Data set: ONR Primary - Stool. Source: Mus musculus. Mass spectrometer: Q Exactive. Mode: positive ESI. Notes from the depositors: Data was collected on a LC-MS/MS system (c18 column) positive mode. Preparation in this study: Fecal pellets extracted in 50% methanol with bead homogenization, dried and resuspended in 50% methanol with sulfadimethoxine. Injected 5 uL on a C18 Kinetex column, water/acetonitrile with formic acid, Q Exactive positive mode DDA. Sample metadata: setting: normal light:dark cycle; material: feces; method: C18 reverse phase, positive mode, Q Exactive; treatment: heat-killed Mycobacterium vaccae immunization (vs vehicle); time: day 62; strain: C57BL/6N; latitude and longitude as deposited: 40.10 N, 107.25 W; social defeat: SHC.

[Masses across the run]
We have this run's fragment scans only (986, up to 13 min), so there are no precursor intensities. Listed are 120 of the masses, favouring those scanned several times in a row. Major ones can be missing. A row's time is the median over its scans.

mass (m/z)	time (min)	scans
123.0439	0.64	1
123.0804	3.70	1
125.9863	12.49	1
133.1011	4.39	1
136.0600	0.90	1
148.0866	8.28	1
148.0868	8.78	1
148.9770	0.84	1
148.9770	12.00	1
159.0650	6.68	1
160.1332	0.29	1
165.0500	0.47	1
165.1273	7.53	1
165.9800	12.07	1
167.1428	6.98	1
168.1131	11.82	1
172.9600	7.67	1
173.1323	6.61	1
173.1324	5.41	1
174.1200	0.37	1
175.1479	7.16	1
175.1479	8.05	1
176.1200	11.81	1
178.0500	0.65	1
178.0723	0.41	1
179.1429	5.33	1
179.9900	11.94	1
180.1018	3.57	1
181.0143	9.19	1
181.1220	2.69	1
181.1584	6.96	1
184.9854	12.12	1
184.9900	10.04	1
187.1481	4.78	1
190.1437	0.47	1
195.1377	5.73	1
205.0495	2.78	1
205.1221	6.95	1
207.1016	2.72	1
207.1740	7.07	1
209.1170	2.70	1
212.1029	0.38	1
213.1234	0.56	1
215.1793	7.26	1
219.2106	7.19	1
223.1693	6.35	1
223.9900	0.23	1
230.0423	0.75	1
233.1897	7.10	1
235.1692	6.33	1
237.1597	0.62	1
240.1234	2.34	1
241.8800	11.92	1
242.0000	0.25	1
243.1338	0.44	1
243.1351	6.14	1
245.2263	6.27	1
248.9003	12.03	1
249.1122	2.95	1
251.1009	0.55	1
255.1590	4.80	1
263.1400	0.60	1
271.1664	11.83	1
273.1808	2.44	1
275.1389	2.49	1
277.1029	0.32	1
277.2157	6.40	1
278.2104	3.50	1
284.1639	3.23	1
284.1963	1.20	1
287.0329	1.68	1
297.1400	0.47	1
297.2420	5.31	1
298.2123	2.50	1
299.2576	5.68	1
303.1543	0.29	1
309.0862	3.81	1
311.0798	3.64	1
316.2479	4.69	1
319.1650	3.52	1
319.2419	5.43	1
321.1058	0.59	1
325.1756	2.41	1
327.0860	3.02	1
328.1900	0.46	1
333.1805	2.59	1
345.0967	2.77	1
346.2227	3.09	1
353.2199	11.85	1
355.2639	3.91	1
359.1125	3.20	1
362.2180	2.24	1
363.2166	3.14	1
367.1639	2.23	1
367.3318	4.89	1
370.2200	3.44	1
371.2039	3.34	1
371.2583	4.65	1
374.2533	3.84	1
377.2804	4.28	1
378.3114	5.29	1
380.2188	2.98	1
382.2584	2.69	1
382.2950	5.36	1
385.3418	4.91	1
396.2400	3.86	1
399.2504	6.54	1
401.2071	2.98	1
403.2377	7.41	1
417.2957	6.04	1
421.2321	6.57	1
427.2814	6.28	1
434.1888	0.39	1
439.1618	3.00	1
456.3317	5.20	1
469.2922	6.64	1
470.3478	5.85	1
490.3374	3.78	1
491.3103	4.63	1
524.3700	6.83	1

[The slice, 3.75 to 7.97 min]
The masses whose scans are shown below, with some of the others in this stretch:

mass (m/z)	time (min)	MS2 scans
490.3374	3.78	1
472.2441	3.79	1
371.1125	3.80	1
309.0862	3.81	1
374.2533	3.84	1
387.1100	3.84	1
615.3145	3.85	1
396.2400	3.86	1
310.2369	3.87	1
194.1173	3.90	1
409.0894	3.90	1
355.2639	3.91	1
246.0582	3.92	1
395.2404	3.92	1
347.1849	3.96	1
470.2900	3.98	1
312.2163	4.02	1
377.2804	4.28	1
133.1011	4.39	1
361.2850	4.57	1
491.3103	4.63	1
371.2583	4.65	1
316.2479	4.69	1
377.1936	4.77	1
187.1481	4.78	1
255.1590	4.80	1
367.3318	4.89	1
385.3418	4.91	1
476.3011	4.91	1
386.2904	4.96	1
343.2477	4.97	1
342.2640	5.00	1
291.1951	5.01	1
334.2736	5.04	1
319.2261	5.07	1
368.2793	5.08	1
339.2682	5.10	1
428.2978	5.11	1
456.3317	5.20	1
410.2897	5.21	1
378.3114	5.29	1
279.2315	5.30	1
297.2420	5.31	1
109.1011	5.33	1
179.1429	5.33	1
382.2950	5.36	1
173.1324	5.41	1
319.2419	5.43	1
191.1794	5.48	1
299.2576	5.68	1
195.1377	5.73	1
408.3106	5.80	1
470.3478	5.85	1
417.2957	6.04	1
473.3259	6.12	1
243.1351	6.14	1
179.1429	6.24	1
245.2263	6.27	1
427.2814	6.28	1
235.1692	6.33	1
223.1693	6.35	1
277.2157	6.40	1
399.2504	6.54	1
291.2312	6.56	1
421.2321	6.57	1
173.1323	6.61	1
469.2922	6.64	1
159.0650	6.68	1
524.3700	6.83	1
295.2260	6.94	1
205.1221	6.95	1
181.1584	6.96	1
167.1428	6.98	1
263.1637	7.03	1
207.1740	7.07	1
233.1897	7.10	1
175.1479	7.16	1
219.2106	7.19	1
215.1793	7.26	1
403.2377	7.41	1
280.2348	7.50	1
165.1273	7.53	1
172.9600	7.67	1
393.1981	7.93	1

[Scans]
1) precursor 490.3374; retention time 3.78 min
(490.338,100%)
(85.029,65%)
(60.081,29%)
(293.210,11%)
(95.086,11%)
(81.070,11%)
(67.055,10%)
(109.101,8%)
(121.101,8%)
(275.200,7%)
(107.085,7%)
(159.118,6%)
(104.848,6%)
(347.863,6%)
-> Tentatively the lipid CAR 18:1;O4 (C25H47NO8, [M+H]+). Confidence 0.84.
Fragment ions: 490.338 = C25H48NO8+ precursor; 121.101 = C9H13+; 109.101 = C8H13+; 107.085 = C8H11+; 95.086 = C7H11+; 85.029 = C4H5O2+; 81.070 = C6H9+; 67.055 = C5H7+; 60.081 = C3H10N+

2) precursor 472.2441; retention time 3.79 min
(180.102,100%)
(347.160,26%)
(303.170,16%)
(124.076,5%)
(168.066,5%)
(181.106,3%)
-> Tentative formulas, best first: C25H34N3O6+, score 0.52. The first would be C25H33N3O6 as [M+H]+. Assuming C25H34N3O6+: assigned product ions: 347.160 C18H23N2O5+, 303.170 C17H23N2O3+, 180.102 C10H14NO2+, 168.066 C8H10NO3+, 124.076 C7H10NO+.

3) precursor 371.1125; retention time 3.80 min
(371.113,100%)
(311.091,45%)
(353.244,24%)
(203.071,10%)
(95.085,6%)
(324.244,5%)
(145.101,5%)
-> Ion formula probably C20H19O7+. Confidence 0.65.
Fragment ions: 371.113 = C20H19O7+ precursor; 311.091 = C18H15O5+ loss of C2H4O2; 203.071 = C12H11O3+; 145.101 = C11H13+; 95.085 = C7H11+

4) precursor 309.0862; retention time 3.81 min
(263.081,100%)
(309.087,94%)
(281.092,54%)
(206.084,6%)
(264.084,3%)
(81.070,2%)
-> [M+H]+ of C17H12N2O4, probably Flazin, O=C(O)c1cc2c([nH]c3ccccc32)c(-c2ccc(CO)o2)n1. Confidence 0.76.
Fragment ions: 309.087 = C17H13N2O4+ precursor; 281.092 = C16H13N2O3+ loss of CO; 263.081 = C16H11N2O2+ loss of CH2O2
Structure candidates for C17H12N2O4 [M+H]+, most likely first: Flazin, O=C(O)c1cc2c([nH]c3ccccc32)c(-c2ccc(CO)o2)n1 76%; something else 24%

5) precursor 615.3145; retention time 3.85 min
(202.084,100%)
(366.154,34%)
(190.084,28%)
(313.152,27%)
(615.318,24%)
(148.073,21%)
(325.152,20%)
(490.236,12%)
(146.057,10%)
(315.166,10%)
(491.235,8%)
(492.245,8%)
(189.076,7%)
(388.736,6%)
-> Tentatively Urobilinogen, CCC1=C(C)C(Cc2[nH]c(Cc3[nH]c(CC4NC(=O)C(C)=C4CC)c(C)c3CCC(=O)O)c(CCC(=O)O)c2C)NC1=O (C33H44N4O6, [M+Na]+). Confidence 0.69.
Fragment ions: 615.318 = C33H44N4NaO6+ precursor; 492.245 = C26H35N3NaO5+; 491.235 = C32H31N2O3+; 366.154 = C16H22N4O6+•; 325.152 = C17H22N2NaO3+; 315.166 = C13H23N4O5+; 202.084 = C10H13NNaO2+; 190.084 = C9H13NNaO2+; 189.076 = C8H13O5+; 148.073 = C7H11NNaO+; 146.057 = C7H9NNaO+
Structure candidates for C33H44N4O6 [M+Na]+, most likely first: Urobilinogen, CCC1=C(C)C(Cc2[nH]c(Cc3[nH]c(CC4NC(=O)C(C)=C4CC)c(C)c3CCC(=O)O)c(CCC(=O)O)c2C)NC1=O 69%; CCC1=C(C)C(Cc2[nH]c(Cc3[nH]c(CC4NC(=O)C(CC)=C4C)c(C)c3CCC(=O)O)c(CCC(=O)O)c2C)NC1=O 8%; something else 23%

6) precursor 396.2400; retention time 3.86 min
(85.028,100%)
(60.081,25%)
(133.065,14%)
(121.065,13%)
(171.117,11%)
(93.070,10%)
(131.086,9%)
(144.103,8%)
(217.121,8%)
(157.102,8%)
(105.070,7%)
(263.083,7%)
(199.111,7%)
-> Fragments with one fitting formula: 171.117 C13H15+, 157.102 C12H13+, 121.065 C8H9O+, 105.070 C8H9+, 93.070 C7H9+, 85.028 C4H5O2+, 60.081 C3H10N+. Commonly read as 85.028 (the acylcarnitine marker), though other structures fit.

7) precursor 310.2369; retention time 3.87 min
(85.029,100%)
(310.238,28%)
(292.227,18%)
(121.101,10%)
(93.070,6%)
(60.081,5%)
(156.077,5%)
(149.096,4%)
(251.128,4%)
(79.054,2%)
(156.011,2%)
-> Tentatively the lipid CAR 11:1 (C18H33NO4, [M+H-H2O]+). Confidence 0.71.
Fragment ions: 310.238 = C18H32NO3+ precursor; 292.227 = C18H30NO2+ loss of H2O; 149.096 = C10H13O+; 121.101 = C9H13+; 93.070 = C7H9+; 85.029 = C4H5O2+; 60.081 = C3H10N+

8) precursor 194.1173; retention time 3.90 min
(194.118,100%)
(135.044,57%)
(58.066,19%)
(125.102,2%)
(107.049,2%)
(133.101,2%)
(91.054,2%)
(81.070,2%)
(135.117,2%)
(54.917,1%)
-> Tentatively (4-carboxyphenyl)methyl-trimethylazanium, C[N+](C)(C)Cc1ccc(C(=O)O)cc1 (C11H16NO2, [M]+). Confidence 0.57.
Fragment ions: 194.118 = C11H16NO2+ precursor; 135.044 = C8H7O2+ loss of C3H9N; 58.066 = C3H8N+
Structure candidates for C11H16NO2 [M]+, most likely first: (4-carboxyphenyl)methyl-trimethylazanium, C[N+](C)(C)Cc1ccc(C(=O)O)cc1 57%; (3-carboxyphenyl)methyl-trimethylazanium, C[N+](C)(C)Cc1cccc(C(=O)O)c1 6%; something else 37%

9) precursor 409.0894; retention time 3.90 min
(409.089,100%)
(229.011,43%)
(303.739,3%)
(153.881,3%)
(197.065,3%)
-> Ion C20H18NaO8+, likely [M+Na]+ of C20H18O8; structure open. Confidence 0.81. Likely class: Coumarinolignans.
Fragment ions: 409.089 = C20H18NaO8+ precursor; 229.011 = C10H6NaO5+

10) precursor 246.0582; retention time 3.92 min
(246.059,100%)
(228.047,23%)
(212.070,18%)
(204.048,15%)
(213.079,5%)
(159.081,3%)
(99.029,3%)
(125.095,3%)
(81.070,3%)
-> Ion C13H12NO2S+, likely [M+H]+ of C13H11NO2S; structure open. Confidence 0.93.
Fragment ions: 246.059 = C13H12NO2S+ precursor; 213.079 = C13H11NO2+•; 212.070 = C13H10NO2+ loss of H2S; 204.048 = C11H10NOS+ loss of C2H2O; 159.081 = C11H11O+ loss of C2HNOS

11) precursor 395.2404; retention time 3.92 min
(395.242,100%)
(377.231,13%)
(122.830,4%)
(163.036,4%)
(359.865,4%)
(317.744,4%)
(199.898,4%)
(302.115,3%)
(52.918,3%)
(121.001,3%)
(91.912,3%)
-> Ion formula probably C20H36NaO6+.

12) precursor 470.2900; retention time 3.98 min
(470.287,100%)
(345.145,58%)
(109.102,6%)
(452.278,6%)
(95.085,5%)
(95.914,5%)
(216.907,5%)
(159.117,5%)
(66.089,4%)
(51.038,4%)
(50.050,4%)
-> Fragments with one fitting formula: 159.117 C12H15+, 109.102 C8H13+, 95.085 C7H11+.

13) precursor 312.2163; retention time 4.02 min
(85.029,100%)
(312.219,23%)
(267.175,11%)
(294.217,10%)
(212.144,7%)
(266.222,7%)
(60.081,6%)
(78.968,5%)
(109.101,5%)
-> Ion formula C17H30NO4+; adduct and structure open. This scan alone may not settle the call. Confidence 0.94.
Fragment ions: 312.219 = C17H30NO4+ precursor; 212.144 = C15H18N+; 109.101 = C8H13+; 85.029 = C4H5O2+; 60.081 = C3H10N+

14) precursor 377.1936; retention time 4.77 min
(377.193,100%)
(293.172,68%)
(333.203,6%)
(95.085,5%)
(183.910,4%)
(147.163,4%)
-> Ion formula probably C19H30NaO6+. Confidence 0.88.
Fragment ions: 377.193 = C19H30NaO6+ precursor; 333.203 = C18H30NaO4+ loss of CO2; 293.172 = C15H26NaO4+ loss of C4H4O2; 95.085 = C7H11+

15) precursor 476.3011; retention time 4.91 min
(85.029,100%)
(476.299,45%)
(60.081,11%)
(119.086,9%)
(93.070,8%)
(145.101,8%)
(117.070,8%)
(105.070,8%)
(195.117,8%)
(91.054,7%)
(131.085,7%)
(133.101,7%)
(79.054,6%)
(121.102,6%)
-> Tentatively the lipid CAR 20:6;O2 (C27H41NO6, [M+H]+). Confidence 0.69.
Fragment ions: 476.299 = C27H42NO6+ precursor; 195.117 = C15H15+; 145.101 = C11H13+; 133.101 = C10H13+; 131.085 = C10H11+; 121.102 = C9H13+; 119.086 = C9H11+; 117.070 = C9H9+; 105.070 = C8H9+; 93.070 = C7H9+; 91.054 = C7H7+; 85.029 = C4H5O2+; 79.054 = C6H7+; 60.081 = C3H10N+

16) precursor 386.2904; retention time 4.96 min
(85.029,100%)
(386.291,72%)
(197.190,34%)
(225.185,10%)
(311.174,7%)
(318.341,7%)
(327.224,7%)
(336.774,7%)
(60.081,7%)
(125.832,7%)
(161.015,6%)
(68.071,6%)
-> Level 3: CAR 14:1;O | C21H39NO5 | [M+H]+. Only the carbons, unsaturation and extra oxygens of the chain are known.
Fragment ions: 386.291 = C21H40NO5+ precursor; 225.185 = C14H25O2+; 197.190 = C13H25O+; 85.029 = C4H5O2+; 60.081 = C3H10N+

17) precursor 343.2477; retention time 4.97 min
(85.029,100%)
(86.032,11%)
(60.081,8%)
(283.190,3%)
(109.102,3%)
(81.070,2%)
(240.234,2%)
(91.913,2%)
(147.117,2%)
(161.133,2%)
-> Ion formula probably C19H35O5+. The call may need more than this one scan. Confidence 0.61.
Fragment ions: 85.029 = C4H5O2+

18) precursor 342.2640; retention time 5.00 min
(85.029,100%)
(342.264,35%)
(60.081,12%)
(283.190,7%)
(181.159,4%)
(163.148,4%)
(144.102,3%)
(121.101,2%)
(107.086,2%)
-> Fragments are those of a acylcarnitine. Mass fits CAR 12:1, C19H35NO4, as [M+H]+. Double-bond position and branching are not determined.
Fragment ions: 342.264 = C19H36NO4+ precursor; 283.190 = C16H27O4+ loss of C3H9N; 85.029 = C4H5O2+; 60.081 = C3H10N+

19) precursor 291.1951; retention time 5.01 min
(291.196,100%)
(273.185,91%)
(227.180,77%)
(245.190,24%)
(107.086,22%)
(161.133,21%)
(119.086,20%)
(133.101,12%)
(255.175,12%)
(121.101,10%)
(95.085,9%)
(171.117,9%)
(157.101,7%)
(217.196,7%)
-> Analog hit: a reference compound | C=CC1(C)CC(O)C2(CCC3C(C)(C(=O)O)CCCC3(C)C2=O)C1 | [M+H]+ | delta -44.0262 | -C2H4O. So [M+H]+ of C18H26O3. The formula is firmer than the structure.
Fragment ions: 291.196 = C18H27O3+ precursor; 273.185 = C18H25O2+ loss of H2O; 255.175 = C18H23O+ loss of 2 H2O; 245.190 = C17H25O+ loss of CH2O2; 227.180 = C17H23+ loss of CH2O2 + H2O; 171.117 = C13H15+; 161.133 = C12H17+; 133.101 = C10H13+; 121.101 = C9H13+; 119.086 = C9H11+; 107.086 = C8H11+; 95.085 = C7H11+

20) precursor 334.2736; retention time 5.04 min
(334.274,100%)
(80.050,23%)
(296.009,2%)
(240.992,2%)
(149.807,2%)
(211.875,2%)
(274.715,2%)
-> Ion formula C21H36NO2+; adduct and structure open. Confidence 0.91.
Fragment ions: 334.274 = C21H36NO2+ precursor; 80.050 = C5H6N+

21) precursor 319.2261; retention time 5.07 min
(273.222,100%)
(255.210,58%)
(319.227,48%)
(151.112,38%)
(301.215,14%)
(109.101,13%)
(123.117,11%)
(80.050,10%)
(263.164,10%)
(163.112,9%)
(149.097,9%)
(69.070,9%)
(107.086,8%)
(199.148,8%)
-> Ion C20H31O3+, likely [M+H]+ of C20H30O3; structure open. Confidence 0.77.
Fragment ions: 319.227 = C20H31O3+ precursor; 301.215 = C20H29O2+ loss of H2O; 273.222 = C19H29O+ loss of CH2O2; 263.164 = C16H23O3+ loss of C4H8; 255.210 = C19H27+ loss of CH2O2 + H2O; 199.148 = C15H19+; 163.112 = C11H15O+; 151.112 = C10H15O+; 149.097 = C10H13O+; 123.117 = C9H15+; 109.101 = C8H13+; 107.086 = C8H11+; 69.070 = C5H9+
Structure candidates, most likely first: Isosteviol, CC12CCC3C(CCC4C(C)(C(=O)O)CCCC34C)(CC1=O)C2 as [M+H]+ 12%; Steviol, C=C1CC23CCC4C(C)(C(=O)O)CCCC4(C)C2CCC1(O)C3 as [M+H]+ 9%; C=C1CCC2C(C)(C(=O)O)CCCC2(C)C1CCC(=CCO)CO as [M+H-H2O]+ 7%; CC(C)C1=CC2(O)CCC3C(C)(C)CCCC34C(=O)OC24CC1 as [M+H]+ 5%; something else 67%

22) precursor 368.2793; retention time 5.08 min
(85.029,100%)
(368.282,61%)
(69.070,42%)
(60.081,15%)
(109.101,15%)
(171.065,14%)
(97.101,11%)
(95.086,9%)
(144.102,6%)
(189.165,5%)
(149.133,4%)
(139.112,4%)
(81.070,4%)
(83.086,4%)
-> Level 3: related to CAR 18:2, with -C4H8 (-56.0626 Da). Likely C21H37NO4, observed as [M+H]+. Probably C4H8 fewer (shorter chain); the site is not known. The scaffold is a hypothesis.
Fragment ions: 368.282 = C21H38NO4+ precursor; 189.165 = C14H21+; 144.102 = C7H14NO2+; 109.101 = C8H13+; 97.101 = C7H13+; 95.086 = C7H11+; 85.029 = C4H5O2+; 83.086 = C6H11+; 81.070 = C6H9+; 69.070 = C5H9+; 60.081 = C3H10N+

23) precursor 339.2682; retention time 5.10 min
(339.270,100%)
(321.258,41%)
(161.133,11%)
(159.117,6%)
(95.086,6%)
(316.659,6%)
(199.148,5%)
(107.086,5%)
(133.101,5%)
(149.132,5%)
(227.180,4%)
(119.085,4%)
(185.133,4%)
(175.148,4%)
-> Ion formula probably C24H35O+. May be an in-source fragment. Confidence 0.89.
Fragment ions: 339.270 = C24H35O+ precursor; 321.258 = C24H33+ loss of H2O; 227.180 = C17H23+; 199.148 = C15H19+; 185.133 = C14H17+; 175.148 = C13H19+; 161.133 = C12H17+; 159.117 = C12H15+; 149.132 = C11H17+; 133.101 = C10H13+; 119.085 = C9H11+; 107.086 = C8H11+; 95.086 = C7H11+

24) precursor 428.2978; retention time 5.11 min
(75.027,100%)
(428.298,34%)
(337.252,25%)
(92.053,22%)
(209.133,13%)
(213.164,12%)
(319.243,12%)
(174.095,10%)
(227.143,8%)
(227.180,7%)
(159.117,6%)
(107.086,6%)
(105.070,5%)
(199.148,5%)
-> Ion formula probably C27H42NOS+. Confidence 0.51.
Fragment ions: 428.298 = C27H42NOS+ precursor; 337.252 = C24H33O+ loss of C3H9NS; 319.243 = C24H31+; 227.180 = C17H23+; 227.143 = C16H19O+; 213.164 = C16H21+; 209.133 = C16H17+; 199.148 = C15H19+; 174.095 = C8H16NOS+; 159.117 = C12H15+; 107.086 = C8H11+; 105.070 = C8H9+; 92.053 = C3H10NS+; 75.027 = C3H7S+

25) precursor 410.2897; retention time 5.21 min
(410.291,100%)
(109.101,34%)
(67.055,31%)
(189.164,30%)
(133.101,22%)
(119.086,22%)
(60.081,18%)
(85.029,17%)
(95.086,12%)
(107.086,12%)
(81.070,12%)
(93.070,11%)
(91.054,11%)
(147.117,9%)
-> Fragments are those of a acylcarnitine. Mass fits CAR 16:3;O, C23H39NO5, as [M+H]+. The places of the oxygens and of any double bond are not determined.
Fragment ions: 410.291 = C23H40NO5+ precursor; 189.164 = C14H21+; 147.117 = C11H15+; 133.101 = C10H13+; 119.086 = C9H11+; 109.101 = C8H13+; 107.086 = C8H11+; 95.086 = C7H11+; 93.070 = C7H9+; 91.054 = C7H7+; 85.029 = C4H5O2+; 81.070 = C6H9+; 67.055 = C5H7+; 60.081 = C3H10N+

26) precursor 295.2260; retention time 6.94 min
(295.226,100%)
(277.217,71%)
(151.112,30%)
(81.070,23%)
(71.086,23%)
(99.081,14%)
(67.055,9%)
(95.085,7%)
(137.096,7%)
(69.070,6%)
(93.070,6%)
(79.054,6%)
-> Probably FA 18:3;O, C18H30O3, as [M+H]+. Confidence 0.72.
Fragment ions: 295.226 = C18H31O3+ precursor; 277.217 = C18H29O2+ loss of H2O; 151.112 = C10H15O+; 137.096 = C9H13O+; 99.081 = C6H11O+; 95.085 = C7H11+; 93.070 = C7H9+; 81.070 = C6H9+; 79.054 = C6H7+; 71.086 = C5H11+; 69.070 = C5H9+; 67.055 = C5H7+

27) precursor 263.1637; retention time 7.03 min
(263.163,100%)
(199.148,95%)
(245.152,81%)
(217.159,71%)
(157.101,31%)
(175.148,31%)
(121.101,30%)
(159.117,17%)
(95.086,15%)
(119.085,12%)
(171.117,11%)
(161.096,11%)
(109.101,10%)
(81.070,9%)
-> Ion C16H23O3+, likely [M+H]+ of C16H22O3; structure open. Confidence 0.88.
Fragment ions: 263.163 = C16H23O3+ precursor; 217.159 = C15H21O+ loss of CH2O2; 199.148 = C15H19+ loss of CH2O2 + H2O; 175.148 = C13H19+ loss of C3H4O3; 171.117 = C13H15+ loss of C3H8O3; 161.096 = C11H13O+; 159.117 = C12H15+; 157.101 = C12H13+; 121.101 = C9H13+; 119.085 = C9H11+; 109.101 = C8H13+; 95.086 = C7H11+; 81.070 = C6H9+

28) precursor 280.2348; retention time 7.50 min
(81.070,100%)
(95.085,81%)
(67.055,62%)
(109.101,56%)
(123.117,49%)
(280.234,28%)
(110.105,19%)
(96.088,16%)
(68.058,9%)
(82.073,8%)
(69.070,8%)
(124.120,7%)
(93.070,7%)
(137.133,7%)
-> Ion formula C18H31O2+; adduct and structure open. Confidence 0.98. Likely class: Fatty Acyls. The selected precursor is its M+1 isotope peak.

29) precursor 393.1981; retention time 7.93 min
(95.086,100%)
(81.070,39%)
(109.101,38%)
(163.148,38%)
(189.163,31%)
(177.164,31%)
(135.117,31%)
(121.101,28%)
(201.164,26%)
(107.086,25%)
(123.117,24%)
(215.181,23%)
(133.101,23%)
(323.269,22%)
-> Fragments with one fitting formula: 163.148 C12H19+, 135.117 C10H15+, 133.101 C10H13+, 123.117 C9H15+, 121.101 C9H13+, 109.101 C8H13+, 107.086 C8H11+, 95.086 C7H11+, 81.070 C6H9+.

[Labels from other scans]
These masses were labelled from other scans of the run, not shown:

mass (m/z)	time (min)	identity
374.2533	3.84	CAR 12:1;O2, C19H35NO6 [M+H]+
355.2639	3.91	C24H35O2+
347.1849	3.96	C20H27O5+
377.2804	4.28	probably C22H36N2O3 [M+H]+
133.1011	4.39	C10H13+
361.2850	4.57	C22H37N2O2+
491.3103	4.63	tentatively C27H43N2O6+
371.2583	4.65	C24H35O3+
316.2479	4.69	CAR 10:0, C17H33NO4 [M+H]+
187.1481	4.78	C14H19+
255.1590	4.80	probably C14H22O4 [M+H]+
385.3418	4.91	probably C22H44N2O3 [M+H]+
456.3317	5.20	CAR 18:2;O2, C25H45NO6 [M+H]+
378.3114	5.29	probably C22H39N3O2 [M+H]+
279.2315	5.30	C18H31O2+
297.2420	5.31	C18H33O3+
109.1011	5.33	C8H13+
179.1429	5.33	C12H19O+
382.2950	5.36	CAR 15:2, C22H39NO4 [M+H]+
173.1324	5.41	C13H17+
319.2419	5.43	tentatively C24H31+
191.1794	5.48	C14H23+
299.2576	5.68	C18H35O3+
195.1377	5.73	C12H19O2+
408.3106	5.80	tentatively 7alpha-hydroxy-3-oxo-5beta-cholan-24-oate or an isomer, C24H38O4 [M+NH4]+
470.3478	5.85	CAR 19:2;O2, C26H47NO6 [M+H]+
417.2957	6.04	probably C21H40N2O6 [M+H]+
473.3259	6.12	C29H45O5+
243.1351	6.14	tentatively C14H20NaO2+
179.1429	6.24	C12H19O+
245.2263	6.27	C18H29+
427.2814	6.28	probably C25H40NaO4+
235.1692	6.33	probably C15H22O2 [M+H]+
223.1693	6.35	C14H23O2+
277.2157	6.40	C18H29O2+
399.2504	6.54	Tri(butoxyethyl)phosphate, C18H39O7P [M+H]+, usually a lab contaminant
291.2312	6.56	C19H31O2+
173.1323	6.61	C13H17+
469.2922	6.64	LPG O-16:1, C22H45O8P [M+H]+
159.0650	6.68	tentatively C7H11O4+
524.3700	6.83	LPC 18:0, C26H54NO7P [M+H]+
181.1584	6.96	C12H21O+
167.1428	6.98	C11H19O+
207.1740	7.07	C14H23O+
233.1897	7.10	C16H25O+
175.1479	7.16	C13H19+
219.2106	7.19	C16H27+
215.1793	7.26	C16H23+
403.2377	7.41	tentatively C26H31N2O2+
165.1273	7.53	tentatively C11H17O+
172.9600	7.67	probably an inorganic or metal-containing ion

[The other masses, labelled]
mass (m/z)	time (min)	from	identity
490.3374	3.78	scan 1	tentatively CAR 18:1;O4, C25H47NO8 [M+H]+
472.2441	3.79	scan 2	unknown
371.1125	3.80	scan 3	tentatively C20H19O7+
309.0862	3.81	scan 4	likely Flazin, C17H12N2O4 [M+H]+
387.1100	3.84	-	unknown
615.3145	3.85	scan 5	tentatively Urobilinogen, C33H44N4O6 [M+Na]+
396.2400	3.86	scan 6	unknown
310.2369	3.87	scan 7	tentatively CAR 11:1, C18H33NO4 [M+H-H2O]+
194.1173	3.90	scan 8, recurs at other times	tentatively (4-carboxyphenyl)methyl-trimethylazanium, C11H16NO2 [M]+, usually a lab contaminant (perhaps background, or a peak's tail)
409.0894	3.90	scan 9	probably C20H18O8 [M+Na]+
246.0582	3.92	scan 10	probably C13H11NO2S [M+H]+
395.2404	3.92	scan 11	tentatively C20H36NaO6+
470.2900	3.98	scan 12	unknown
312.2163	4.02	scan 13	probably C17H30NO4+
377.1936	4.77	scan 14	tentatively C19H30NaO6+
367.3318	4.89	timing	probably [M+H-H2O]+ of the molecule that gives 385.3418 (C22H44N2O3)
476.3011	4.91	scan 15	tentatively CAR 20:6;O2, C27H41NO6 [M+H]+
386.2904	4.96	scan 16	CAR 14:1;O, C21H39NO5 [M+H]+
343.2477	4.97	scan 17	tentatively C19H35O5+
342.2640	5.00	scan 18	CAR 12:1, C19H35NO4 [M+H]+
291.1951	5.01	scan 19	probably C18H26O3 [M+H]+
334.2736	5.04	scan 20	C21H36NO2+
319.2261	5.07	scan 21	probably C20H30O3 [M+H]+
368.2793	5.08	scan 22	probably C21H37NO4 [M+H]+
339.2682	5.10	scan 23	tentatively C24H35O+
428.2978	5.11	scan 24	tentatively C27H42NOS+
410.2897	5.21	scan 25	CAR 16:3;O, C23H39NO5 [M+H]+
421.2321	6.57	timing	probably [M+Na]+ of the molecule that gives 399.2504 (Tri(butoxyethyl)phosphate), usually a lab contaminant
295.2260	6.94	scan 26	likely FA 18:3;O, C18H30O3 [M+H]+
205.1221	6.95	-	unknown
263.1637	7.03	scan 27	probably C16H22O3 [M+H]+
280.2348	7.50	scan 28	perhaps an isotope peak of C18H31O2+
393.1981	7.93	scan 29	unknown

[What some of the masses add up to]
- At 4.91 min, 2 masses probably come from one molecule, C22H44N2O3: 385.3418 [M+H]+ and 367.3318 [M+H-H2O]+.
- At 6.54 min, 2 masses probably come from one molecule, Tri(butoxyethyl)phosphate (C18H39O7P), usually a lab contaminant: 399.2504 [M+H]+ and 421.2321 [M+Na]+.